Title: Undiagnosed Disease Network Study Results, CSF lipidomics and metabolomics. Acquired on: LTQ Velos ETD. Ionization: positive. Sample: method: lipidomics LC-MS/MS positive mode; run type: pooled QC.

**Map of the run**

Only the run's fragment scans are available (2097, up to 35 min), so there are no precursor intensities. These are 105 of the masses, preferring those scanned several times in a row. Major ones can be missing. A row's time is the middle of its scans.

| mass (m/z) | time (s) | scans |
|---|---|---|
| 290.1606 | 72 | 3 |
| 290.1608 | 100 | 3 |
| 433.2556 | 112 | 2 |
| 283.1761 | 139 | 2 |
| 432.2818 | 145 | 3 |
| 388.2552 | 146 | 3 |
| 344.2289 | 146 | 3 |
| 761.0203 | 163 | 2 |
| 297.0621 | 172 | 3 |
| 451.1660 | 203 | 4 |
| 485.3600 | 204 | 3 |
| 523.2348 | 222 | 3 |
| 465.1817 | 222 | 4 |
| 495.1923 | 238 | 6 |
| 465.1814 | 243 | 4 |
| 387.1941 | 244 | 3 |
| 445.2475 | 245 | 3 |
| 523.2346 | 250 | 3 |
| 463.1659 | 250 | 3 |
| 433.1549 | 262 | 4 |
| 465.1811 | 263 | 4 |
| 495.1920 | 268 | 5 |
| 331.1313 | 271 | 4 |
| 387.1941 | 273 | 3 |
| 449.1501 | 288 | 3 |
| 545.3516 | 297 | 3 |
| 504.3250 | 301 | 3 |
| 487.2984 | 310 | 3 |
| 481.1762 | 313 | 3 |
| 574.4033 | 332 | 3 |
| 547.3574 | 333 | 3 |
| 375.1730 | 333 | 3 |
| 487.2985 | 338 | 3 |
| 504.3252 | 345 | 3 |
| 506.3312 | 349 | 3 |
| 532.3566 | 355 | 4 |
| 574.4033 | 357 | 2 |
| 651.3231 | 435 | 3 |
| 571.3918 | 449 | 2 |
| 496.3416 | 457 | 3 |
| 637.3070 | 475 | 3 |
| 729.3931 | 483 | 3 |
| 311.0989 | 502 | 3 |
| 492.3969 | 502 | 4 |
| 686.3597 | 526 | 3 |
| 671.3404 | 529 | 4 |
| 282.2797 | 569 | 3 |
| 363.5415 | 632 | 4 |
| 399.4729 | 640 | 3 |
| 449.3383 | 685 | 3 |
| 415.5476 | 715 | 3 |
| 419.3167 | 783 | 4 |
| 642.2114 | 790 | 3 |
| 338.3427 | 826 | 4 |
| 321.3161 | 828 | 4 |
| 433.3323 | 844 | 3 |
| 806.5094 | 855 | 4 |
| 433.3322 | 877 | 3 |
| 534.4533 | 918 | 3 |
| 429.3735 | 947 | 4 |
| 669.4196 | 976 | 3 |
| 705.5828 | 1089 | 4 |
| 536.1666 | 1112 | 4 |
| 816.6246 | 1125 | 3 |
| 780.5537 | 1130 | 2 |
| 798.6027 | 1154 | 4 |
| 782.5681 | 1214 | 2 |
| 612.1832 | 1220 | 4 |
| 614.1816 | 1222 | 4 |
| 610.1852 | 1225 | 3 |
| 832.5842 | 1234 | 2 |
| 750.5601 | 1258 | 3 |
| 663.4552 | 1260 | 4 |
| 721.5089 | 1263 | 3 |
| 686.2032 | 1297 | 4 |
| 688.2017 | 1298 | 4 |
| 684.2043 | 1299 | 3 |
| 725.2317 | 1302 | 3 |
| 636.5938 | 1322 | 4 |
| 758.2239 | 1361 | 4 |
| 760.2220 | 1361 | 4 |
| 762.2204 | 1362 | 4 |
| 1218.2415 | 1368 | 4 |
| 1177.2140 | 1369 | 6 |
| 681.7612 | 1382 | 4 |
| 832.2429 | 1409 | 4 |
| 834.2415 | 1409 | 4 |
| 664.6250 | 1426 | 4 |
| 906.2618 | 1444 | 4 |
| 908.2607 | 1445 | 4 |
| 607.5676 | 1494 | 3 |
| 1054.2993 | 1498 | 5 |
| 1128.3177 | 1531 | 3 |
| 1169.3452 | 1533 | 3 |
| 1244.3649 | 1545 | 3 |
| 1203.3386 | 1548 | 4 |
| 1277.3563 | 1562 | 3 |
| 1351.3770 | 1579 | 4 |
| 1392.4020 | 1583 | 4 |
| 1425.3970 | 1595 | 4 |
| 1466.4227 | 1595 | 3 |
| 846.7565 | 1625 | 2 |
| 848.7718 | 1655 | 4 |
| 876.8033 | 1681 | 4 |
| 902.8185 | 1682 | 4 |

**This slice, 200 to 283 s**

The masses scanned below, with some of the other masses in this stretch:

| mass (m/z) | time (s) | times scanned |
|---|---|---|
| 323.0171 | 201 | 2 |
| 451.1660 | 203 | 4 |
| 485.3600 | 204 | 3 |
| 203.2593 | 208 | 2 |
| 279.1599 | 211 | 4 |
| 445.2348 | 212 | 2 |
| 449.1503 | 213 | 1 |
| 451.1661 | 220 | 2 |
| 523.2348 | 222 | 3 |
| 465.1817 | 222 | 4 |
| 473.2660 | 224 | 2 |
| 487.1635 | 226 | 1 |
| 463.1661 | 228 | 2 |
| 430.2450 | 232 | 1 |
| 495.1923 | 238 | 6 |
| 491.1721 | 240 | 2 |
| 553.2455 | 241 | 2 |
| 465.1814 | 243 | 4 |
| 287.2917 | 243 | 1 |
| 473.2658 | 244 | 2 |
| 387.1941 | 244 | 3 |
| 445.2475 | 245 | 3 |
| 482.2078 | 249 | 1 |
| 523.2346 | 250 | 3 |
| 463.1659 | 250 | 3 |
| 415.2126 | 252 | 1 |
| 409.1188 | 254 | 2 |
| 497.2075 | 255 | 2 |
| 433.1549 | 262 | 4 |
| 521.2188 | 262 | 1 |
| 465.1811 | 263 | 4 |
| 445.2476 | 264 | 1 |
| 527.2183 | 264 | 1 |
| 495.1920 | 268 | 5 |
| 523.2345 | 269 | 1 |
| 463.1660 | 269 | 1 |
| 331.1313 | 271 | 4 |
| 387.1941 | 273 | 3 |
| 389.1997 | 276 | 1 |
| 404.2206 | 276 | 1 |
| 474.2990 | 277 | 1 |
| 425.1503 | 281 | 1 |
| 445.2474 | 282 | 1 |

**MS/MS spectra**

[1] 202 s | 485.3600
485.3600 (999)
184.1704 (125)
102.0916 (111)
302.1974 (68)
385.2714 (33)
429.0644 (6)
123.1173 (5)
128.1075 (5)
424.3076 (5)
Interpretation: C26H49N2O6+; most likely C26H48N2O6 as [M+H]+. No structure assigned. Confidence 0.99. Class: Piperidines.
Assigned peaks:
102.0916 = C5H12NO+
123.1173 = C9H15+
128.1075 = C7H14NO+
184.1704 = C11H22NO+
302.1974 = C15H28NO5+
385.2714 = C20H37N2O5+
424.3076 = C24H42NO5+
485.3600 = C26H49N2O6+ (precursor)
Candidates for C26H48N2O6 [M+H]+, with the chance of each:
CC1(C)CC(OC(=O)CCC(=O)OC2CC(C)(C)N(CCO)C(C)(C)C2)CC(C)(C)N1CCO, p=49%
CCON1C(C)(C)CC(OC(=O)CCC(=O)OC2CC(C)(C)N(OCC)C(C)(C)C2)CC1(C)C, p=5%
not listed, p=46%

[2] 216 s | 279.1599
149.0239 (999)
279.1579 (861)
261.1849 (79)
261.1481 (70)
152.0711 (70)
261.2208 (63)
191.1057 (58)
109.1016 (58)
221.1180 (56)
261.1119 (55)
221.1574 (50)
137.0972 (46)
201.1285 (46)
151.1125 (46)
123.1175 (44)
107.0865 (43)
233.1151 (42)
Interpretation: C16H23O4+; most likely C16H22O4 as [M+H]+. No structure assigned. Confidence 0.91. Class: Benzene and substituted derivatives.
Assigned peaks:
107.0865 = C8H11+
109.1016 = C8H13+
123.1175 = C9H15+
137.0972 = C9H13O+
149.0239 = C8H5O3+
151.1125 = C10H15O+
201.1285 = C14H17O+
221.1180 = C13H17O3+
279.1579 = C16H23O4+ (precursor)
Candidates for C16H22O4 [M+H]+, with the chance of each:
Dibutyl phthalate, CCCCOC(=O)c1ccccc1C(=O)OCCCC, p=13%
Octyl hydrogen phthalate, CCCCCCCCOC(=O)c1ccccc1C(=O)O, p=5%
Diisobutyl phthalate, CC(C)COC(=O)c1ccccc1C(=O)OCC(C)C, p=4%
not listed, p=78%

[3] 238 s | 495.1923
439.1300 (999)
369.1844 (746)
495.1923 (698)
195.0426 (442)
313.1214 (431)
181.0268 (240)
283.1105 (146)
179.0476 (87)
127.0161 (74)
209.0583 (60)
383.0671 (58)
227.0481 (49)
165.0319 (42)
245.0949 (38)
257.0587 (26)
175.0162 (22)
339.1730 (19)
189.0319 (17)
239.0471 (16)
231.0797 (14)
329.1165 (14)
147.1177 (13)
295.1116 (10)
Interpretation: Precursor loses C4H8 to 439.1300. Tentative formulas, best first: C21H37O9P2+, score 0.61. If right, neutral C21H36O9P2, [M+H]+. Under C21H37O9P2+: fragments: 439.1300 C17H29O9P2+, 383.0671 C13H21O9P2+, 369.1844 C19H30O5P+, 313.1214 C15H22O5P+, 283.1105 C14H20O4P+, 227.0481 C10H12O4P+, 209.0583 C7H14O5P+, 195.0426 C6H12O5P+, 181.0268 C5H10O5P+, 179.0476 C6H12O4P+, 165.0319 C5H10O4P+, 127.0161 C2H8O4P+.

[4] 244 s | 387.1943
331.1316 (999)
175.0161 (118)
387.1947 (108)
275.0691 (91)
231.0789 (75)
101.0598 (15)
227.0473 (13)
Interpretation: Precursor loses C4H8 to 331.1316. Tentative formulas, best first: C19H32O6P+, score 0.22.

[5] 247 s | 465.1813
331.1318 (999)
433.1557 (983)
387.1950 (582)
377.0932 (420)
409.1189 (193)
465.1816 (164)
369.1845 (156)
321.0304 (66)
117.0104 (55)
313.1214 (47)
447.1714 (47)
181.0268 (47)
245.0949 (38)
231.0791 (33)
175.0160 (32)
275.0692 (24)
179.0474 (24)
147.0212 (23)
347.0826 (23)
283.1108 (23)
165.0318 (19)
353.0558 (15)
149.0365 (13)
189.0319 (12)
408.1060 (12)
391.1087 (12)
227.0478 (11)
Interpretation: Precursor loses CH4O to 433.1557, C4H8 to 409.1189. Tentative formulas, best first: C20H35O8P2+, score 0.78. If right, neutral C20H34O8P2, [M+H]+. Under C20H35O8P2+: assigned product ions: 447.1714 C20H33O7P2+, 433.1557 C19H31O7P2+, 409.1189 C16H27O8P2+, 377.0932 C15H23O7P2+, 369.1845 C19H30O5P+, 321.0304 C11H15O7P2+, 313.1214 C15H22O5P+, 181.0268 C5H10O5P+.

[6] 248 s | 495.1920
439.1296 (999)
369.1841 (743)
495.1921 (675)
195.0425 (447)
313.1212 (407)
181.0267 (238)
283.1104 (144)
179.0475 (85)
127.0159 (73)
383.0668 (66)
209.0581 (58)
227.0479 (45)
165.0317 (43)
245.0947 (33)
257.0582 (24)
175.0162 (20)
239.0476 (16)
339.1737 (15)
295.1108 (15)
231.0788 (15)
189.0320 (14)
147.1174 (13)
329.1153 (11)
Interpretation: Precursor loses C4H8 to 439.1296. Tentative formulas, best first: C21H37O9P2+, score 0.84. If right, neutral C21H36O9P2, [M+H]+. Under C21H37O9P2+: assigned ions: 439.1296 C17H29O9P2+, 383.0668 C13H21O9P2+, 369.1841 C19H30O5P+, 313.1212 C15H22O5P+, 283.1104 C14H20O4P+, 227.0479 C10H12O4P+, 209.0581 C7H14O5P+, 195.0425 C6H12O5P+, 181.0267 C5H10O5P+, 179.0475 C6H12O4P+, 165.0317 C5H10O4P+, 127.0159 C2H8O4P+.

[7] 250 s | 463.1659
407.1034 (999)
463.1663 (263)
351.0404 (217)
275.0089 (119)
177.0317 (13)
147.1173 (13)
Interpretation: Precursor loses C4H8 to 407.1034. Tentative formulas, best first: C29H23N2O4+, score 0.55. If right, neutral C29H22N2O4, [M+H]+.

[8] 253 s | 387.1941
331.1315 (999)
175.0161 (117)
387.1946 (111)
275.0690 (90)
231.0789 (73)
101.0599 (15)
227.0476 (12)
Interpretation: Precursor loses C4H8 to 331.1315. Tentative formulas, best first: C19H32O6P+, score 0.52. Under C19H32O6P+: assigned ions: 331.1315 C15H24O6P+, 275.0690 C11H16O6P+, 231.0789 C10H16O4P+, 175.0161 C6H8O4P+.

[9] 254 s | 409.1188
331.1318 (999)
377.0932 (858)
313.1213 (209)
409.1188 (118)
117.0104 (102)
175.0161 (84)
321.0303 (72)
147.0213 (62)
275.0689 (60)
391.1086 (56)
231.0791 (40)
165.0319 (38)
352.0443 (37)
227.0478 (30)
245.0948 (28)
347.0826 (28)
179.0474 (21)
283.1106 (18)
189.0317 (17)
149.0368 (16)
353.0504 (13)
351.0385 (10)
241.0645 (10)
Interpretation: Reads as metal adduct ion. Confidence 0.80.

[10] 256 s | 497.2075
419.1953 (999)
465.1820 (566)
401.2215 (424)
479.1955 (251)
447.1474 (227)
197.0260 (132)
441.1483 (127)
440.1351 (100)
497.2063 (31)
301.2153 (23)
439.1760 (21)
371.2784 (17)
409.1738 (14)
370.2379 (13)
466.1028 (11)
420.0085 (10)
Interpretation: Ion formula probably C25H30ClN6O3+. A better scan would help confirm this.

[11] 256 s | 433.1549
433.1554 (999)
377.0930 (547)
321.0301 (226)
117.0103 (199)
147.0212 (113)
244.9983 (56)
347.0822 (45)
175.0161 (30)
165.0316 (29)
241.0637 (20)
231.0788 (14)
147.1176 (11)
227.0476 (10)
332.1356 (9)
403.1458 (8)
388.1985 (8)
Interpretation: Ion formula probably C19H31O7P2+. Confidence 0.54.
Assigned peaks:
147.0212 = C5H8O3P+
165.0316 = C5H10O4P+
175.0161 = C6H8O4P+
244.9983 = C5H11O7P2+
321.0301 = C11H15O7P2+
347.0822 = C14H21O6P2+
377.0930 = C15H23O7P2+
433.1554 = C19H31O7P2+ (precursor)
Candidates for C19H30O7P2 [M+H]+, with the chance of each:
CC(C)(C)c1ccc(OP2(=O)OCC3(COP(=O)(O)C3)CO2)c(C(C)(C)C)c1 (in silico), p=16%
not listed, p=84%

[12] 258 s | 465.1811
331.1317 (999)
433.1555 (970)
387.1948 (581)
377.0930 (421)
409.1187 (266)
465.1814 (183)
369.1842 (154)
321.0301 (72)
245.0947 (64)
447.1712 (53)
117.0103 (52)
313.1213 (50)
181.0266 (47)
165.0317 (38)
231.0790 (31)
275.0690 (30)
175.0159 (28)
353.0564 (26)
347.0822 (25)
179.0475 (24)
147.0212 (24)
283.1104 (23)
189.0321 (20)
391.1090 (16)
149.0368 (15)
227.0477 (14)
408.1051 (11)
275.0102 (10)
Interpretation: Precursor loses CH4O to 433.1555, C4H8 to 409.1187. Tentative formulas, best first: C20H35O8P2+, score 0.82. If right, neutral C20H34O8P2, [M+H]+. Under C20H35O8P2+: fragments: 447.1712 C20H33O7P2+, 433.1555 C19H31O7P2+, 409.1187 C16H27O8P2+, 377.0930 C15H23O7P2+, 369.1842 C19H30O5P+, 321.0301 C11H15O7P2+, 313.1213 C15H22O5P+, 245.0947 C11H18O4P+, 181.0266 C5H10O5P+.

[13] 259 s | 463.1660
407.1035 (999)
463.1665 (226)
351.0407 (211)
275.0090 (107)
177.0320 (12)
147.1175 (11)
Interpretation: Precursor loses C4H8 to 407.1035. Tentative formulas, best first: C29H23N2O4+, score 0.57. If right, neutral C29H22N2O4, [M+H]+.

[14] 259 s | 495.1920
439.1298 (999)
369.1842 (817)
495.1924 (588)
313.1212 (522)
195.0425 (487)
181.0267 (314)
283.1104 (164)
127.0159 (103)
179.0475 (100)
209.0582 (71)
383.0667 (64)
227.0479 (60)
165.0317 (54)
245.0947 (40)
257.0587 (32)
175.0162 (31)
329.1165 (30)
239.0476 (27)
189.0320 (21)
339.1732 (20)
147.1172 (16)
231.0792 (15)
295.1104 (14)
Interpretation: Precursor loses C4H8 to 439.1298. Tentative formulas, best first: C21H37O9P2+, score 0.84. If right, neutral C21H36O9P2, [M+H]+. Under C21H37O9P2+: peaks explained: 439.1298 C17H29O9P2+, 383.0667 C13H21O9P2+, 369.1842 C19H30O5P+, 313.1212 C15H22O5P+, 283.1104 C14H20O4P+, 227.0479 C10H12O4P+, 209.0582 C7H14O5P+, 195.0425 C6H12O5P+, 181.0267 C5H10O5P+, 179.0475 C6H12O4P+, 165.0317 C5H10O4P+, 127.0159 C2H8O4P+.

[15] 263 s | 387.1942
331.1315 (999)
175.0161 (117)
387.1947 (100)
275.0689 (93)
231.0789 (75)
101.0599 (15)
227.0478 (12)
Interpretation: Precursor loses C4H8 to 331.1315. Tentative formulas, best first: C19H32O6P+, score 0.40.

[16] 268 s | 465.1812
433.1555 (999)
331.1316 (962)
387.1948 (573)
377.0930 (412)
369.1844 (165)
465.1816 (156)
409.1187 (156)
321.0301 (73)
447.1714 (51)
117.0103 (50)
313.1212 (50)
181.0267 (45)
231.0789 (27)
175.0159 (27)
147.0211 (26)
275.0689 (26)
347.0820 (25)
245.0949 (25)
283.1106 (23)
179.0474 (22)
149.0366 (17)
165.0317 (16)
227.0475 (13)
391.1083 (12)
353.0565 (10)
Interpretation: Precursor loses CH4O to 433.1555, C4H8 to 409.1187. Tentative formulas, best first: C20H35O8P2+, score 0.82. If right, neutral C20H34O8P2, [M+H]+. Under C20H35O8P2+: assigned ions: 447.1714 C20H33O7P2+, 433.1555 C19H31O7P2+, 409.1187 C16H27O8P2+, 377.0930 C15H23O7P2+, 369.1844 C19H30O5P+, 321.0301 C11H15O7P2+, 313.1212 C15H22O5P+, 181.0267 C5H10O5P+.

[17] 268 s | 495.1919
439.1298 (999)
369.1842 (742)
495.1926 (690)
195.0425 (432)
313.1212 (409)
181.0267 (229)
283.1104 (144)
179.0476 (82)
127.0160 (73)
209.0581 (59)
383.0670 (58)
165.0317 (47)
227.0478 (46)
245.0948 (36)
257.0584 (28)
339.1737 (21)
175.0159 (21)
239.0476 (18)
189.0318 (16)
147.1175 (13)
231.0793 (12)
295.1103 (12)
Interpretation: Precursor loses C4H8 to 439.1298. Tentative formulas, best first: C21H37O9P2+, score 0.85. If right, neutral C21H36O9P2, [M+H]+. Under C21H37O9P2+: fragments: 439.1298 C17H29O9P2+, 383.0670 C13H21O9P2+, 369.1842 C19H30O5P+, 313.1212 C15H22O5P+, 283.1104 C14H20O4P+, 227.0478 C10H12O4P+, 209.0581 C7H14O5P+, 195.0425 C6H12O5P+, 181.0267 C5H10O5P+, 179.0476 C6H12O4P+, 165.0317 C5H10O4P+, 127.0160 C2H8O4P+.

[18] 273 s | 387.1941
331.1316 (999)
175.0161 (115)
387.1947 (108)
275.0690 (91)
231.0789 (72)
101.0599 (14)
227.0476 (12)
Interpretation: Precursor loses C4H8 to 331.1316. Tentative formulas, best first: C19H32O6P+, score 0.54. Under C19H32O6P+: assigned product ions: 331.1316 C15H24O6P+, 275.0690 C11H16O6P+, 231.0789 C10H16O4P+, 175.0161 C6H8O4P+.

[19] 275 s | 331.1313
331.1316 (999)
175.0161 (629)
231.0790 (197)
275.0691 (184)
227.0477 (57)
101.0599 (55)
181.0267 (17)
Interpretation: Ion formula probably C15H24O6P+. Confidence 0.50.
Assigned peaks:
101.0599 = C5H9O2+
175.0161 = C6H8O4P+
227.0477 = C10H12O4P+
231.0790 = C10H16O4P+
275.0691 = C11H16O6P+
331.1316 = C15H24O6P+ (precursor)
Candidates for C15H23O6P [M+H]+, with the chance of each:
CCCCOP(=O)(OCC1(CO)COC1)Oc1ccccc1 (in silico), p=15%
not listed, p=85%

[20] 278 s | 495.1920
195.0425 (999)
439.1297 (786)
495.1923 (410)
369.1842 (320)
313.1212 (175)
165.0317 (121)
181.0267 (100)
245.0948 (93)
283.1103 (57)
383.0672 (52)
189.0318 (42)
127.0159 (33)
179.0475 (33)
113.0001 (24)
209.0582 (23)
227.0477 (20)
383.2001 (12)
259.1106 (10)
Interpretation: Precursor loses C4H8 to 439.1297. Tentative formulas, best first: C21H37O9P2+, score 0.88. If right, neutral C21H36O9P2, [M+H]+. Under C21H37O9P2+: assigned product ions: 439.1297 C17H29O9P2+, 383.0672 C13H21O9P2+, 369.1842 C19H30O5P+, 313.1212 C15H22O5P+, 283.1103 C14H20O4P+, 245.0948 C11H18O4P+, 195.0425 C6H12O5P+, 189.0318 C7H10O4P+, 181.0267 C5H10O5P+, 165.0317 C5H10O4P+.

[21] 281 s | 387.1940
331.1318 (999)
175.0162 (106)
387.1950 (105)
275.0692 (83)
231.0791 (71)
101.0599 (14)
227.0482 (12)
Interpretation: Precursor loses C4H8 to 331.1318. Tentative formulas, best first: C19H32O6P+, score 0.58; C24H28NaO3+, score 0.08. If right, neutral C19H31O6P, [M+H]+. Under C19H32O6P+: assigned product ions: 331.1318 C15H24O6P+, 275.0692 C11H16O6P+, 231.0791 C10H16O4P+, 175.0162 C6H8O4P+.

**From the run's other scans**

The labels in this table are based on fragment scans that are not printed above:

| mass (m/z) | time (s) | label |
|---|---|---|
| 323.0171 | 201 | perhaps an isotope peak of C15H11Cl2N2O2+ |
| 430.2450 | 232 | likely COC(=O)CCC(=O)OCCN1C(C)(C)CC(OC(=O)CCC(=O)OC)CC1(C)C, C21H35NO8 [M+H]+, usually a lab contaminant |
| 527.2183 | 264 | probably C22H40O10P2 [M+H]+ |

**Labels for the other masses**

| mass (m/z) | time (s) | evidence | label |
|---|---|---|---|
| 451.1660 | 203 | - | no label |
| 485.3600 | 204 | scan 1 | probably C26H48N2O6 [M+H]+ |
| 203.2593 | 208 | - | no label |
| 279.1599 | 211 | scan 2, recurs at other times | probably C16H22O4 [M+H]+ (perhaps background, or a peak's tail) |
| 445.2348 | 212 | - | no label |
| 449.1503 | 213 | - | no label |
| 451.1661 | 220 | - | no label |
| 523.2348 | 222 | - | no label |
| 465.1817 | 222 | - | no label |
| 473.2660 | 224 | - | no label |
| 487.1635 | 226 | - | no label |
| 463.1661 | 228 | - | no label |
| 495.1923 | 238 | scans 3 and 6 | no label |
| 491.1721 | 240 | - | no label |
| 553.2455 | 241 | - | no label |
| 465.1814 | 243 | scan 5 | no label |
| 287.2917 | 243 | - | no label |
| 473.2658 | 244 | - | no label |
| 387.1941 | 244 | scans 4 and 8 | no label |
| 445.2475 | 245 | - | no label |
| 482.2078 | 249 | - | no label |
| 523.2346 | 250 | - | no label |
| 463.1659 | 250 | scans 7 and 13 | no label |
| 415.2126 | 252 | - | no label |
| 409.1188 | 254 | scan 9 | probably a metal adduct ion |
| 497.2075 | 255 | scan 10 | tentatively C25H30ClN6O3+ |
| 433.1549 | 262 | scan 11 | tentatively C19H31O7P2+ |
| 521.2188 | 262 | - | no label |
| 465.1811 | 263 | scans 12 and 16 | no label |
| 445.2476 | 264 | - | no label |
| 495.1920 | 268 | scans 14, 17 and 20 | no label |
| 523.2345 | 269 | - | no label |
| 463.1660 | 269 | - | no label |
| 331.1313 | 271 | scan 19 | tentatively C15H24O6P+ |
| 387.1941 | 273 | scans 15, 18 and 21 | no label |
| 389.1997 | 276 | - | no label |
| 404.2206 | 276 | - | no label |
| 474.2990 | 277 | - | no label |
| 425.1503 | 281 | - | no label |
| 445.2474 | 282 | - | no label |